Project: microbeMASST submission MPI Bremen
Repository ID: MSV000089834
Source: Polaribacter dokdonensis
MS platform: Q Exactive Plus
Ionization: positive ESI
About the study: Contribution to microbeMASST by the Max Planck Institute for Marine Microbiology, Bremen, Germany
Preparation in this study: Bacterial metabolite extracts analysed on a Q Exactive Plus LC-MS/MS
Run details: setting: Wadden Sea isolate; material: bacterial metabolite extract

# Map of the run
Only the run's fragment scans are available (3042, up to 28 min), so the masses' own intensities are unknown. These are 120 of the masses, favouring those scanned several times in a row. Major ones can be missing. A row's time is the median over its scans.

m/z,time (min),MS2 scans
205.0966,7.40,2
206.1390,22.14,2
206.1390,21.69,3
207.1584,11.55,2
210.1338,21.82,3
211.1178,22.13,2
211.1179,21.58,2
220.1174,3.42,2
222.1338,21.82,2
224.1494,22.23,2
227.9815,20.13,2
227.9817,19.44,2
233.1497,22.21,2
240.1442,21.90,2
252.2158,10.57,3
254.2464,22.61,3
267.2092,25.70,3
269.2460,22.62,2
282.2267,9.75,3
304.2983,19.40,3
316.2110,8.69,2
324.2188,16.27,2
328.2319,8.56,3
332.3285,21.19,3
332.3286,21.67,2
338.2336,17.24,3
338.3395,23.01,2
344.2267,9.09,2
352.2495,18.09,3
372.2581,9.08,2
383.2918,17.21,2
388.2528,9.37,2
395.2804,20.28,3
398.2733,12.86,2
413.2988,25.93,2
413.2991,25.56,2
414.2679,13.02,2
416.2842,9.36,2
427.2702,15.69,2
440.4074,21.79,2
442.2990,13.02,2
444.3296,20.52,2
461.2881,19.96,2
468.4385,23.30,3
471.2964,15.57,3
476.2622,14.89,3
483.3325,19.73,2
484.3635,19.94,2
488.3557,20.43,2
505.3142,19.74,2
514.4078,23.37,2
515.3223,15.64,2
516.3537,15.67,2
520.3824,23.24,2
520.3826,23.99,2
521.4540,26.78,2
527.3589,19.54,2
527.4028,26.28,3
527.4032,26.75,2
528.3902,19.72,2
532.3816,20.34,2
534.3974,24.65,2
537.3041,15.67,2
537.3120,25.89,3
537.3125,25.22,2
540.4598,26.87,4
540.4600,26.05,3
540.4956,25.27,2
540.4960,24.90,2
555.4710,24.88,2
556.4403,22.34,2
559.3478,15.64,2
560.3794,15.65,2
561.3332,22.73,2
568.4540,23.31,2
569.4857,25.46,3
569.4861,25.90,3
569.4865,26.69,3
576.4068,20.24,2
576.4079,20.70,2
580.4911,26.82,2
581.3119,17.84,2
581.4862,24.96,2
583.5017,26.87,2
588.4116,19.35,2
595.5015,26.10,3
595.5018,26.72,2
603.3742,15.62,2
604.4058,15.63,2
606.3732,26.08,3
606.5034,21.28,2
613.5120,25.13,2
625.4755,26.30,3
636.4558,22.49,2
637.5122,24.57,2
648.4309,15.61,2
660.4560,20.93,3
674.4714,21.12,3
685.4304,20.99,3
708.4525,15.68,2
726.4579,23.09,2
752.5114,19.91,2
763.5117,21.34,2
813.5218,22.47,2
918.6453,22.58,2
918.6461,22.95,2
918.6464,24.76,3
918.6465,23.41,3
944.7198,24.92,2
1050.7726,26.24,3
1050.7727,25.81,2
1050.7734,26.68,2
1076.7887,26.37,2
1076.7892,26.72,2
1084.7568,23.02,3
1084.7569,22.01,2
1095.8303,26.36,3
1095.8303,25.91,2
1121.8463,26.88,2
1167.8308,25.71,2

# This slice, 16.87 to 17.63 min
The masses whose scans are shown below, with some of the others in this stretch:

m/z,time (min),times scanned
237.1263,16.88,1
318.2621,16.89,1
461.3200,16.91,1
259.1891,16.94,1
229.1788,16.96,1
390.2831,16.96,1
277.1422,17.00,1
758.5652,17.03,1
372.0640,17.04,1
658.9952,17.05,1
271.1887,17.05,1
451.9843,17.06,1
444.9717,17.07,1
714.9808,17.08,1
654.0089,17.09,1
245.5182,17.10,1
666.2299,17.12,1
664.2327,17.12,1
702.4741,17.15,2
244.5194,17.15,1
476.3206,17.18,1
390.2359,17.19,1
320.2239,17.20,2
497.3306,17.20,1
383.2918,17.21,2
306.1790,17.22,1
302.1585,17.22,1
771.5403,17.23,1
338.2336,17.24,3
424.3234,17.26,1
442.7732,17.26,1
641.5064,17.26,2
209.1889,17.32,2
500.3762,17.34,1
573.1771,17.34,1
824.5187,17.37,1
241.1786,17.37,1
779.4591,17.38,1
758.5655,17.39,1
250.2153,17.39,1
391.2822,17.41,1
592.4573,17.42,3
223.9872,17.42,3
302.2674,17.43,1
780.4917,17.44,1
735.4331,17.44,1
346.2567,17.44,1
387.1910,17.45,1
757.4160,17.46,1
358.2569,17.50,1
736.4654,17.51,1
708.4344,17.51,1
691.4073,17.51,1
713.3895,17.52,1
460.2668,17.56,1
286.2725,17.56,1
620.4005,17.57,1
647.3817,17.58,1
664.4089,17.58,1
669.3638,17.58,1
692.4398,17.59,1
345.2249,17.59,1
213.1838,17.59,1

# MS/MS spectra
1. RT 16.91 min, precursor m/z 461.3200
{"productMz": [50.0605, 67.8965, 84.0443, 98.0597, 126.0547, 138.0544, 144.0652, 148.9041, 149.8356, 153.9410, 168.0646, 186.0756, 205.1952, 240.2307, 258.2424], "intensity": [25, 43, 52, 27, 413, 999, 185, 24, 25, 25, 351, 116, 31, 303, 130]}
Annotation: Likely formula C23H44N2O7 ([M+H]+, ion C23H45N2O7+).
Fragment ions: 258.2424 C15H32NO2+; 186.0756 C8H12NO4+; 168.0646 C8H10NO3+; 144.0652 C6H10NO3+; 138.0544 C7H8NO2+; 126.0547 C6H8NO2+; 84.0443 C4H6NO+

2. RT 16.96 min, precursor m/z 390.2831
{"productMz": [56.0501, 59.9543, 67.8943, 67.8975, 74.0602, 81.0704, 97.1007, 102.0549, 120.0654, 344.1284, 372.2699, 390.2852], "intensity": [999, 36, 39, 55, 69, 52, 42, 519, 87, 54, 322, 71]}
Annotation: Low-mass fragments fit 120.0654 C4H10NO3+, 102.0549 C4H8NO2+, 81.0704 C6H9+, 74.0602 C3H8NO+.

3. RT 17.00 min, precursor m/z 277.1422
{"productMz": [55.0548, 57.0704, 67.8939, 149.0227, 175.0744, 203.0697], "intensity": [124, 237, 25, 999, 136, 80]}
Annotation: Likely formula C16H20O4 ([M+H]+, ion C16H21O4+).
Candidates for C16H20O4 [M+H]+, with the chance of each: Phthalic acid, isobutyl 2-methylallyl ester, C=C(C)COC(=O)c1ccccc1C(=O)OCC(C)C 9%; C=C(C)COC(=O)c1ccccc1C(=O)OCCCC (in silico) 4%; something else 87%
Fragment ions: 203.0697 C12H11O3+ loss of C4H10O; 175.0744 C11H11O2+; 149.0227 C8H5O3+; 57.0704 C4H9+; 55.0548 C4H7+

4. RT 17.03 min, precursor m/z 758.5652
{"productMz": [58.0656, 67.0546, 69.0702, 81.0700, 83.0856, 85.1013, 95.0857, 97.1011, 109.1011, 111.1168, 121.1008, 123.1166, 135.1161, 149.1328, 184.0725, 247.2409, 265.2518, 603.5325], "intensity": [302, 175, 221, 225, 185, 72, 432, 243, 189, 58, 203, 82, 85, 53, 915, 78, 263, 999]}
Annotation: Lipid: PC 34:2 (C42H80NO8P, [M+H]+).
Fragment ions: 603.5325 C39H71O4+; 265.2518 C18H33O+; 247.2409 C18H31+; 184.0725 C5H15NO4P+; 149.1328 C11H17+; 135.1161 C10H15+; 123.1166 C9H15+; 121.1008 C9H13+; 111.1168 C8H15+; 109.1011 C8H13+; 97.1011 C7H13+; 95.0857 C7H11+; 85.1013 C6H13+; 83.0856 C6H11+; 81.0700 C6H9+; 69.0702 C5H9+; 67.0546 C5H7+; 58.0656 C3H8N+

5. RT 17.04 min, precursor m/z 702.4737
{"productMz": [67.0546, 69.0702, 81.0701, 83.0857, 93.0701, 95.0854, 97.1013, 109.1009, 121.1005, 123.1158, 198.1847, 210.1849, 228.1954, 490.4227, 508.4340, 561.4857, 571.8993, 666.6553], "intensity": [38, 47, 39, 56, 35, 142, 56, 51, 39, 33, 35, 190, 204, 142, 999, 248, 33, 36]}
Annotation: Ion formula probably C37H68NO11+.
Fragment ions: 561.4857 C36H65O4+; 508.4340 C31H58NO4+; 228.1954 C13H26NO2+; 210.1849 C13H24NO+; 109.1009 C8H13+; 97.1013 C7H13+; 95.0854 C7H11+; 83.0857 C6H11+; 69.0702 C5H9+

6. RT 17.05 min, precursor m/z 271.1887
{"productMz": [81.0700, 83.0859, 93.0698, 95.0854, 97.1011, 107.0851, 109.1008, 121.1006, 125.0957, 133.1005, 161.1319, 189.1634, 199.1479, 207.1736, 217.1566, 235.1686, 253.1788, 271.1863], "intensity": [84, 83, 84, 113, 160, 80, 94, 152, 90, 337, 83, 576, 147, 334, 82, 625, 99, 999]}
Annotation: Level 3: related to the [M+H]+ ion of Brassylic acid, O=C(O)CCCCCCCCCCCC(=O)O, with +C2H2 (+26.0157 Da). Formula C15H26O4, [M+H]+. The scaffold is a hypothesis.
Fragment ions: 253.1788 C15H25O3+ loss of H2O; 235.1686 C15H23O2+ loss of 2 H2O; 207.1736 C14H23O+ loss of CH2O2 + H2O; 199.1479 C15H19+; 189.1634 C14H21+; 161.1319 C12H17+; 133.1005 C10H13+; 125.0957 C8H13O+; 121.1006 C9H13+; 109.1008 C8H13+; 107.0851 C8H11+; 97.1011 C7H13+; 95.0854 C7H11+; 93.0698 C7H9+; 83.0859 C6H11+; 81.0700 C6H9+

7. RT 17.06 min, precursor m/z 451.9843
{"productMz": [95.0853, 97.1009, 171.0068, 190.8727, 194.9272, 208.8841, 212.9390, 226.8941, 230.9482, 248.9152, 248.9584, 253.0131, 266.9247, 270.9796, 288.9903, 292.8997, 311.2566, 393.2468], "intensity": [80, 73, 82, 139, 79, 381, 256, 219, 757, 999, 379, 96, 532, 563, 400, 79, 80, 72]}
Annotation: Reads as inorganic or metal-containing ion.

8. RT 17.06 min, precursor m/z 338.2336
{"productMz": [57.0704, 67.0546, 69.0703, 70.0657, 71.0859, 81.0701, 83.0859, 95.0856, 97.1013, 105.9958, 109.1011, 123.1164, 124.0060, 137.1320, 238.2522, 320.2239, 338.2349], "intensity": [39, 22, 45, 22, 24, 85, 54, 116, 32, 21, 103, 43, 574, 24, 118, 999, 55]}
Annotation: Likely formula C16H35NO4S ([M+H]+, ion C16H36NO4S+).
Candidates for C16H35NO4S [M+H]+, with the chance of each: CCCCCCCCCCCCCC(O)C(N)CS(=O)(=O)O (in silico) 14%; CCCCCCCCCCCCC(O)CC(N)CS(=O)(=O)O (in silico) 4%; something else 82%
Fragment ions: 338.2349 C16H36NO4S+ (precursor); 320.2239 C16H34NO3S+ loss of H2O; 238.2522 C16H32N+; 124.0060 C2H6NO3S+; 123.1164 C9H15+; 109.1011 C8H13+; 95.0856 C7H11+; 83.0859 C6H11+; 81.0701 C6H9+; 69.0703 C5H9+

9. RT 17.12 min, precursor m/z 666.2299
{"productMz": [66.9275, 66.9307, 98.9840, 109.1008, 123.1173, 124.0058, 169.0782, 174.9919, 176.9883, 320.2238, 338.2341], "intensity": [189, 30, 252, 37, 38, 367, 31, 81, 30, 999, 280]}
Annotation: Ranked ion formulas (unconfirmed): C30H42N3O10P2+ 0.33.

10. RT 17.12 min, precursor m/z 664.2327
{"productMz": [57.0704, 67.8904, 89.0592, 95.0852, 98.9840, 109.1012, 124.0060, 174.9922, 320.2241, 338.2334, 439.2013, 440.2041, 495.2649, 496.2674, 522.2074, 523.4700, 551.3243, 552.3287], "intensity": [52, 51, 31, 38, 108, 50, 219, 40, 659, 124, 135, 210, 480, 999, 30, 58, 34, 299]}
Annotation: Low-mass fragments fit 109.1012 C8H13+, 57.0704 C4H9+.

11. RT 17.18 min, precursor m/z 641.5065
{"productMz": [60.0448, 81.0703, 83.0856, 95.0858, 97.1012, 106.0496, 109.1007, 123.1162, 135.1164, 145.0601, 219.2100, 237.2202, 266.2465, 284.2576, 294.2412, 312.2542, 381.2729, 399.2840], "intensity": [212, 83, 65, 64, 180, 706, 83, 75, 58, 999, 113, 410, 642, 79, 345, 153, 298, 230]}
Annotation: Likely formula C36H68N2O7 ([M+H]+, ion C36H69N2O7+).
Candidates for C36H68N2O7 [M+H]+, with the chance of each: CC(C)CCCCCCCCCCCC(=O)OC(CCCCCCCCCCC(C)C)CC(=O)NCC(=O)NC(CO)C(=O)O 10%; Topostin D (D640), CCCCCCCCCCCCCC(CC(=O)NCC(=O)NC(CO)C(=O)O)OC(=O)CCCCCCCCCCCC(C)C 8%; something else 82%
Fragment ions: 399.2840 C21H39N2O5+; 381.2729 C21H37N2O4+; 312.2542 C18H34NO3+; 294.2412 C18H32NO2+; 284.2576 C17H34NO2+; 266.2465 C17H32NO+; 237.2202 C16H29O+; 219.2100 C16H27+; 145.0601 C5H9N2O3+; 135.1164 C10H15+; 123.1162 C9H15+; 109.1007 C8H13+; 106.0496 C3H8NO3+; 97.1012 C7H13+; 95.0858 C7H11+; 83.0856 C6H11+; 81.0703 C6H9+; 60.0448 C2H6NO+

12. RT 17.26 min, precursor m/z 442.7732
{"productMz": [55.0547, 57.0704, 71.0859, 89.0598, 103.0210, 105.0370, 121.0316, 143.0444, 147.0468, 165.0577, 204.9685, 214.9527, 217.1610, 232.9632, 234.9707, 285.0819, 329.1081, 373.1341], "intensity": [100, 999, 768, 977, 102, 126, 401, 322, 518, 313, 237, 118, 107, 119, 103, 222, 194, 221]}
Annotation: Low-mass fragments fit 143.0444 C5H7N2O3+, 89.0598 C4H9O2+, 71.0859 C5H11+, 57.0704 C4H9+, 55.0547 C4H7+. Often a marker: 89.0598 (polyethylene glycol unit); isomers are possible.

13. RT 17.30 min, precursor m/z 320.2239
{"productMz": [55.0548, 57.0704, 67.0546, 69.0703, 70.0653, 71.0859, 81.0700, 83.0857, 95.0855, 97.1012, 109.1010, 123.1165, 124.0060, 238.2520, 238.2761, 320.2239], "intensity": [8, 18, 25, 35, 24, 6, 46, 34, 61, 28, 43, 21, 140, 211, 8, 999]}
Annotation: This mass peaks at the same time as that of scan 8, and the two masses fit one molecule, C16H35NO4S, as [M+H]+ there and [M+H-H2O]+ here. That would make the ion C16H34NO3S+.
Fragment ions: 320.2239 C16H34NO3S+ (precursor); 238.2520 C16H32N+ loss of H2O3S; 124.0060 C2H6NO3S+; 123.1165 C9H15+; 109.1010 C8H13+; 97.1012 C7H13+; 95.0855 C7H11+; 83.0857 C6H11+; 81.0700 C6H9+; 70.0653 C4H8N+; 69.0703 C5H9+; 67.0546 C5H7+; 57.0704 C4H9+

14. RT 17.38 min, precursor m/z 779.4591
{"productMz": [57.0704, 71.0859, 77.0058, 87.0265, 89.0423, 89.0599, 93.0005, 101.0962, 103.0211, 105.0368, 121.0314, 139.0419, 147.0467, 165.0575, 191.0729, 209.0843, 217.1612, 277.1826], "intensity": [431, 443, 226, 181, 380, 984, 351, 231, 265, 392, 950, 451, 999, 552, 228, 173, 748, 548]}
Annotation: Low-mass fragments fit 101.0962 C6H13O+, 89.0599 C4H9O2+, 71.0859 C5H11+, 57.0704 C4H9+. Often a marker: 89.0599 (polyethylene glycol unit); isomers are possible.

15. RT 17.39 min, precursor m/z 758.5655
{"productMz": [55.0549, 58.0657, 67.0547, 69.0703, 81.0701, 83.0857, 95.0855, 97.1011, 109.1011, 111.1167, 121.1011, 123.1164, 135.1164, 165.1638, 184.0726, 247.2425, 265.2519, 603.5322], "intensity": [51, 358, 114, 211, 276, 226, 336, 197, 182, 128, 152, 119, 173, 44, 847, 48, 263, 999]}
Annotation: Lipid: PC 34:2 (C42H80NO8P, [M+H]+).
Fragment ions: 603.5322 C39H71O4+; 265.2519 C18H33O+; 247.2425 C18H31+; 184.0726 C5H15NO4P+; 165.1638 C12H21+; 135.1164 C10H15+; 123.1164 C9H15+; 121.1011 C9H13+; 111.1167 C8H15+; 109.1011 C8H13+; 97.1011 C7H13+; 95.0855 C7H11+; 83.0857 C6H11+; 81.0701 C6H9+; 69.0703 C5H9+; 67.0547 C5H7+; 58.0657 C3H8N+; 55.0549 C4H7+

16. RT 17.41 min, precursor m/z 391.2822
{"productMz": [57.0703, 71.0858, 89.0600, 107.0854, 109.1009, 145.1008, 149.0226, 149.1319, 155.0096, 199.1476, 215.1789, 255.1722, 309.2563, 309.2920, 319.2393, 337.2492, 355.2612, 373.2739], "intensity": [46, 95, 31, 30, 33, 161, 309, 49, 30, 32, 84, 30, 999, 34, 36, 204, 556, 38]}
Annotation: [M+H]+ of C24H38O4; a weak lead is 12-Ketolithocholic acid, CC(CCC(=O)O)C1CCC2C3CCC4CC(O)CCC4(C)C3CC(=O)C12C or something close to it.
Candidates for C24H38O4 [M+H]+, with the chance of each: 12-Ketolithocholic acid, CC(CCC(=O)O)C1CCC2C3CCC4CC(O)CCC4(C)C3CC(=O)C12C 49%; 7beta-Hydroxy-12-oxo-5beta-cholan-24-oic Acid, CC(CCC(=O)O)C1CCC2C3C(O)CC4CCCCC4(C)C3CC(=O)C12C 9%; CC(CC(O)C(=O)O)C1CCC2C3CCC4CCCCC4(C)C3CC(=O)C12C 3%; something else 39%
Fragment ions: 309.2563 C23H33+; 215.1789 C16H23+; 149.1319 C11H17+; 149.0226 C8H5O3+; 145.1008 C11H13+; 71.0858 C5H11+; 57.0703 C4H9+

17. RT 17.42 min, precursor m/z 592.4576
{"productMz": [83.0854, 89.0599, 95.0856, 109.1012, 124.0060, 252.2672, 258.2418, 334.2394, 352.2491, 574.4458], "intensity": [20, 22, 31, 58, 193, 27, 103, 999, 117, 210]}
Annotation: [M+H]+ of C32H65NO6S; a weak lead is CC(C)CCCCCCCCCCCC(O)C(CS(=O)(=O)O)NC(=O)C(O)CCCCCCCCCCC(C)C or something close to it. Likely class: Fatty Acyls.
Candidates for C32H65NO6S [M+H]+, with the chance of each: CC(C)CCCCCCCCCCCC(O)C(CS(=O)(=O)O)NC(=O)C(O)CCCCCCCCCCC(C)C 23%; CCCCCCCCCCCCCCC(O)C(CS(=O)(=O)O)NC(=O)C(O)CCCCCCCCCCCCC 10%; something else 67%
Fragment ions: 334.2394 C17H36NO3S+; 258.2418 C15H32NO2+; 124.0060 C2H6NO3S+; 109.1012 C8H13+

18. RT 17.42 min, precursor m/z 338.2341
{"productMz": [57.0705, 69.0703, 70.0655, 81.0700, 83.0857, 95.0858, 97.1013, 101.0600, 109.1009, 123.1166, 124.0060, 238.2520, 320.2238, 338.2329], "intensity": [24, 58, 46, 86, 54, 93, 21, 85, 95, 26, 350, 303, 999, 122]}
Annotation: Likely formula C16H35NO4S ([M+H]+, ion C16H36NO4S+).
Candidates for C16H35NO4S [M+H]+, with the chance of each: CCCCCCCCCCCCCC(O)C(N)CS(=O)(=O)O (in silico) 14%; CCCCCCCCCCCCC(O)CC(N)CS(=O)(=O)O (in silico) 4%; something else 82%
Fragment ions: 338.2329 C16H36NO4S+ (precursor); 320.2238 C16H34NO3S+ loss of H2O; 238.2520 C16H32N+; 124.0060 C2H6NO3S+; 109.1009 C8H13+; 101.0600 C5H9O2+; 95.0858 C7H11+; 83.0857 C6H11+; 81.0700 C6H9+; 70.0655 C4H8N+; 69.0703 C5H9+

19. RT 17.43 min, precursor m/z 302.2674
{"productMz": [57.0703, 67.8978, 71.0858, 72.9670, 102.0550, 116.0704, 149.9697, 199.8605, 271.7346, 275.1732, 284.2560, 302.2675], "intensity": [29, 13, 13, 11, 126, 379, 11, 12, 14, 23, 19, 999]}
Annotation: [M+H]+ of C17H35NO3; a weak lead is CCCCCCCCCCCCCNC(C(=O)O)C(C)O or something close to it.
Fragment ions: 302.2675 C17H36NO3+ (precursor); 116.0704 C5H10NO2+; 102.0550 C4H8NO2+; 57.0703 C4H9+

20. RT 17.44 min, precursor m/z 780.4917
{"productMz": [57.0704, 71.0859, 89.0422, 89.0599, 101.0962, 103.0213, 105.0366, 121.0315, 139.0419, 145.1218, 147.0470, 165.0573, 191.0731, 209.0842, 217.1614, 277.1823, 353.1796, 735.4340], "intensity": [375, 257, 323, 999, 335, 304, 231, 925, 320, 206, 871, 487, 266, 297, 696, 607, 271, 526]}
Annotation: Low-mass fragments fit 145.1218 C8H17O2+, 101.0962 C6H13O+, 89.0599 C4H9O2+, 71.0859 C5H11+, 57.0704 C4H9+. Often a marker: 89.0599 (polyethylene glycol unit); isomers are possible.

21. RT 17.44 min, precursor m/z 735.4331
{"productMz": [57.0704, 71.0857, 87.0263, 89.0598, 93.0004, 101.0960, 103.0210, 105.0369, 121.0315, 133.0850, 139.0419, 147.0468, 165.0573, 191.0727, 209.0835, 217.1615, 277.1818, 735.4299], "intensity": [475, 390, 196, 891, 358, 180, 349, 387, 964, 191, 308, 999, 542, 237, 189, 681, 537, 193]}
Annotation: Low-mass fragments fit 101.0960 C6H13O+, 89.0598 C4H9O2+, 71.0857 C5H11+, 57.0704 C4H9+. Often a marker: 89.0598 (polyethylene glycol unit); isomers are possible.

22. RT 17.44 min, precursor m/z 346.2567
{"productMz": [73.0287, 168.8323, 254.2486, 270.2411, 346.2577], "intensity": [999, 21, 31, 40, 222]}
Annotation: Ion formula C18H36NO5+; adduct and structure open.
Fragment ions: 346.2577 C18H36NO5+ (precursor); 73.0287 C3H5O2+

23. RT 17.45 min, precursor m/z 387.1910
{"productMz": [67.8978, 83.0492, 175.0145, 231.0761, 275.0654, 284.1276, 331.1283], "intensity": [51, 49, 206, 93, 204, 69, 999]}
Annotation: Ion formula probably C21H27N2O5+. This scan alone may not settle the call.
Fragment ions: 331.1283 C17H19N2O5+ loss of C4H8; 284.1276 C17H18NO3+; 275.0654 C13H11N2O5+; 231.0761 C12H11N2O3+; 83.0492 C5H7O+

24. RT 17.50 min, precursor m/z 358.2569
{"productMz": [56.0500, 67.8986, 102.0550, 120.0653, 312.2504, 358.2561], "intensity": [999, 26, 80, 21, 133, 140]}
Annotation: Ion formula probably C19H36NO5+.
Candidates for C19H35NO5 [M+H]+, with the chance of each: 4-amino-5-oxo-5-tetradecanoyloxypentanoic acid, CCCCCCCCCCCCCC(=O)OC(=O)C(N)CCC(=O)O 20%; 2-(tetradecanoylamino)pentanedioic acid, CCCCCCCCCCCCCC(=O)NC(CCC(=O)O)C(=O)O 11%; 2-[carboxymethyl(tetradecanoyl)amino]propanoic acid, CCCCCCCCCCCCCC(=O)N(CC(=O)O)C(C)C(=O)O 10%; something else 59%
Fragment ions: 358.2561 C19H36NO5+ (precursor); 102.0550 C4H8NO2+; 56.0500 C3H6N+

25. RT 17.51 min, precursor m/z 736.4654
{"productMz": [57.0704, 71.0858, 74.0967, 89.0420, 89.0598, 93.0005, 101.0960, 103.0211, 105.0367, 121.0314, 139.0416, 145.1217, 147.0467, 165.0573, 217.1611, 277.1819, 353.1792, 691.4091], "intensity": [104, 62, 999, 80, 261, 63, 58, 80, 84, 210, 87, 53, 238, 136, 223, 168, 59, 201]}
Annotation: Neutral losses: C2H7N to 691.4091. Low-mass fragments fit 101.0960 C6H13O+, 89.0598 C4H9O2+, 74.0967 C4H12N+, 71.0858 C5H11+, 57.0704 C4H9+. Often a marker: 89.0598 (polyethylene glycol unit); isomers are possible.

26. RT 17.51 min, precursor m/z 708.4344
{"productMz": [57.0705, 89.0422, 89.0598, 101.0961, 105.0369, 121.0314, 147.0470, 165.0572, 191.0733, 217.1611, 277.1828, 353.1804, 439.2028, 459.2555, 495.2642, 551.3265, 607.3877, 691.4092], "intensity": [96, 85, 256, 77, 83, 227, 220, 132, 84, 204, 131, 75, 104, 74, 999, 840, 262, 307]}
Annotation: Neutral losses: NH3 to 691.4092. Low-mass fragments fit 101.0961 C6H13O+, 89.0598 C4H9O2+. Often a marker: 89.0598 (polyethylene glycol unit); isomers are possible.

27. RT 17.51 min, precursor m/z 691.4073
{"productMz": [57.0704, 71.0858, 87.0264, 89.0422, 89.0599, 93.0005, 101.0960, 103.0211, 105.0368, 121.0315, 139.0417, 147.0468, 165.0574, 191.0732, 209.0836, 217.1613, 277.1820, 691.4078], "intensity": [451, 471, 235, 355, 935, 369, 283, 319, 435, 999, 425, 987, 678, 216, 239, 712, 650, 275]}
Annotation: Low-mass fragments fit 101.0960 C6H13O+, 89.0599 C4H9O2+, 71.0858 C5H11+, 57.0704 C4H9+. Often a marker: 89.0599 (polyethylene glycol unit); isomers are possible.

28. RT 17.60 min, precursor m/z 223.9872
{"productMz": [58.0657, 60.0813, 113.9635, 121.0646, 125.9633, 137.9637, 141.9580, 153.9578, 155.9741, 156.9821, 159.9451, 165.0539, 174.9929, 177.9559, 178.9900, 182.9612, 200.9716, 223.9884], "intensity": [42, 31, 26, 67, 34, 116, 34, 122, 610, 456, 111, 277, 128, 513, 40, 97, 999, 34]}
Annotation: Reads as inorganic or metal-containing ion.

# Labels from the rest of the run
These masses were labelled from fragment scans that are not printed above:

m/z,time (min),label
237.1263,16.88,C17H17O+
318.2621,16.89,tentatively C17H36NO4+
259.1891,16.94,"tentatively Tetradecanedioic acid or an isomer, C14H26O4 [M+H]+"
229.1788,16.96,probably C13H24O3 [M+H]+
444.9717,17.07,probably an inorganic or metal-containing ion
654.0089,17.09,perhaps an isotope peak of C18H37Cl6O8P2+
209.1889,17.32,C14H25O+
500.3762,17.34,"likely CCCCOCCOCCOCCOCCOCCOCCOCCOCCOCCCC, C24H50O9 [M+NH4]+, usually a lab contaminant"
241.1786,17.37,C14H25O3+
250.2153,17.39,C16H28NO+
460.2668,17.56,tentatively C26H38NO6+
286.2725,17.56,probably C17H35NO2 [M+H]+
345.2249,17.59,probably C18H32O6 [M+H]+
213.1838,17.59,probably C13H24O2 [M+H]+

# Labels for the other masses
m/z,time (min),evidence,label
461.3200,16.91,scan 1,probably C23H44N2O7 [M+H]+
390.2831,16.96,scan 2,unassigned
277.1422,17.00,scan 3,probably C16H20O4 [M+H]+
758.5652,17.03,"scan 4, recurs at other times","PC 34:2, C42H80NO8P [M+H]+ (perhaps background, or a peak's tail)"
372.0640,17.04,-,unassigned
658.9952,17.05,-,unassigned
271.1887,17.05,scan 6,probably C15H26O4 [M+H]+
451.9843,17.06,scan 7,probably an inorganic or metal-containing ion
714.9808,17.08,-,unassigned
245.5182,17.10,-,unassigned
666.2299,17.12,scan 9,unassigned
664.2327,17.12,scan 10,unassigned
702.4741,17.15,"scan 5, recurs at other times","tentatively C37H68NO11+ (perhaps background, or a peak's tail)"
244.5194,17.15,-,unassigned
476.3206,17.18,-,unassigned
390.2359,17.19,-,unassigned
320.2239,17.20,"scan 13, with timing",probably [M+H-H2O]+ of the molecule that gives 338.2336 (C16H35NO4S)
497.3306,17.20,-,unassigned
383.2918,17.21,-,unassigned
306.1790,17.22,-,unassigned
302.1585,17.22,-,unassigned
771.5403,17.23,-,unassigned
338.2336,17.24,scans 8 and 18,probably C16H35NO4S [M+H]+
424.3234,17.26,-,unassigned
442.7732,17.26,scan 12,unassigned
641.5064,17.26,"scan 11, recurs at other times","probably C36H68N2O7 [M+H]+ (perhaps background, or a peak's tail)"
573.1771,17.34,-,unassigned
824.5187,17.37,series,"likely an ethoxylated polymer, one of a series with steps of C2H4O"
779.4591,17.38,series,"likely an ethoxylated polymer, one of a series with steps of C2H4O"
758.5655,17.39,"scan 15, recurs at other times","PC 34:2, C42H80NO8P [M+H]+ (perhaps background, or a peak's tail)"
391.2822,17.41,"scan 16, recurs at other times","tentatively 12-Ketolithocholic acid or an isomer, C24H38O4 [M+H]+ (perhaps background, or a peak's tail)"
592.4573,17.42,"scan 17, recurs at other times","tentatively CC(C)CCCCCCCCCCCC(O)C(CS(=O)(=O)O)NC(=O)C(O)CCCCCCCCCCC(C)C or an isomer, C32H65NO6S [M+H]+ (perhaps background, or a peak's tail)"
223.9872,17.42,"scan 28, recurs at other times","probably an inorganic or metal-containing ion (perhaps background, or a peak's tail)"
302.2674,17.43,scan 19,"tentatively CCCCCCCCCCCCCNC(C(=O)O)C(C)O or an isomer, C17H35NO3 [M+H]+"
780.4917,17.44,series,"likely an ethoxylated polymer, one of a series with steps of C2H4O"
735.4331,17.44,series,"likely an ethoxylated polymer, one of a series with steps of C2H4O"
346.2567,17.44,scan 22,C18H36NO5+
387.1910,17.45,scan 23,tentatively C21H27N2O5+
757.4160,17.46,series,"likely an ethoxylated polymer, one of a series with steps of C2H4O"
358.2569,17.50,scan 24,tentatively C19H36NO5+
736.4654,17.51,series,"likely an ethoxylated polymer, one of a series with steps of C2H4O"
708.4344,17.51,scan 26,unassigned
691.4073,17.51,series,"likely an ethoxylated polymer, one of a series with steps of C2H4O"
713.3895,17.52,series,"likely an ethoxylated polymer, one of a series with steps of C2H4O"
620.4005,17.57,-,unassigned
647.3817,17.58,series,"likely an ethoxylated polymer, one of a series with steps of C2H4O"
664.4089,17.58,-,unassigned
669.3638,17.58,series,"likely an ethoxylated polymer, one of a series with steps of C2H4O"
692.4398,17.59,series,"likely an ethoxylated polymer, one of a series with steps of C2H4O"

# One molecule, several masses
- At 17.24 min, 2 masses probably come from one molecule, C16H35NO4S: 338.2336 [M+H]+ and 320.2239 [M+H-H2O]+.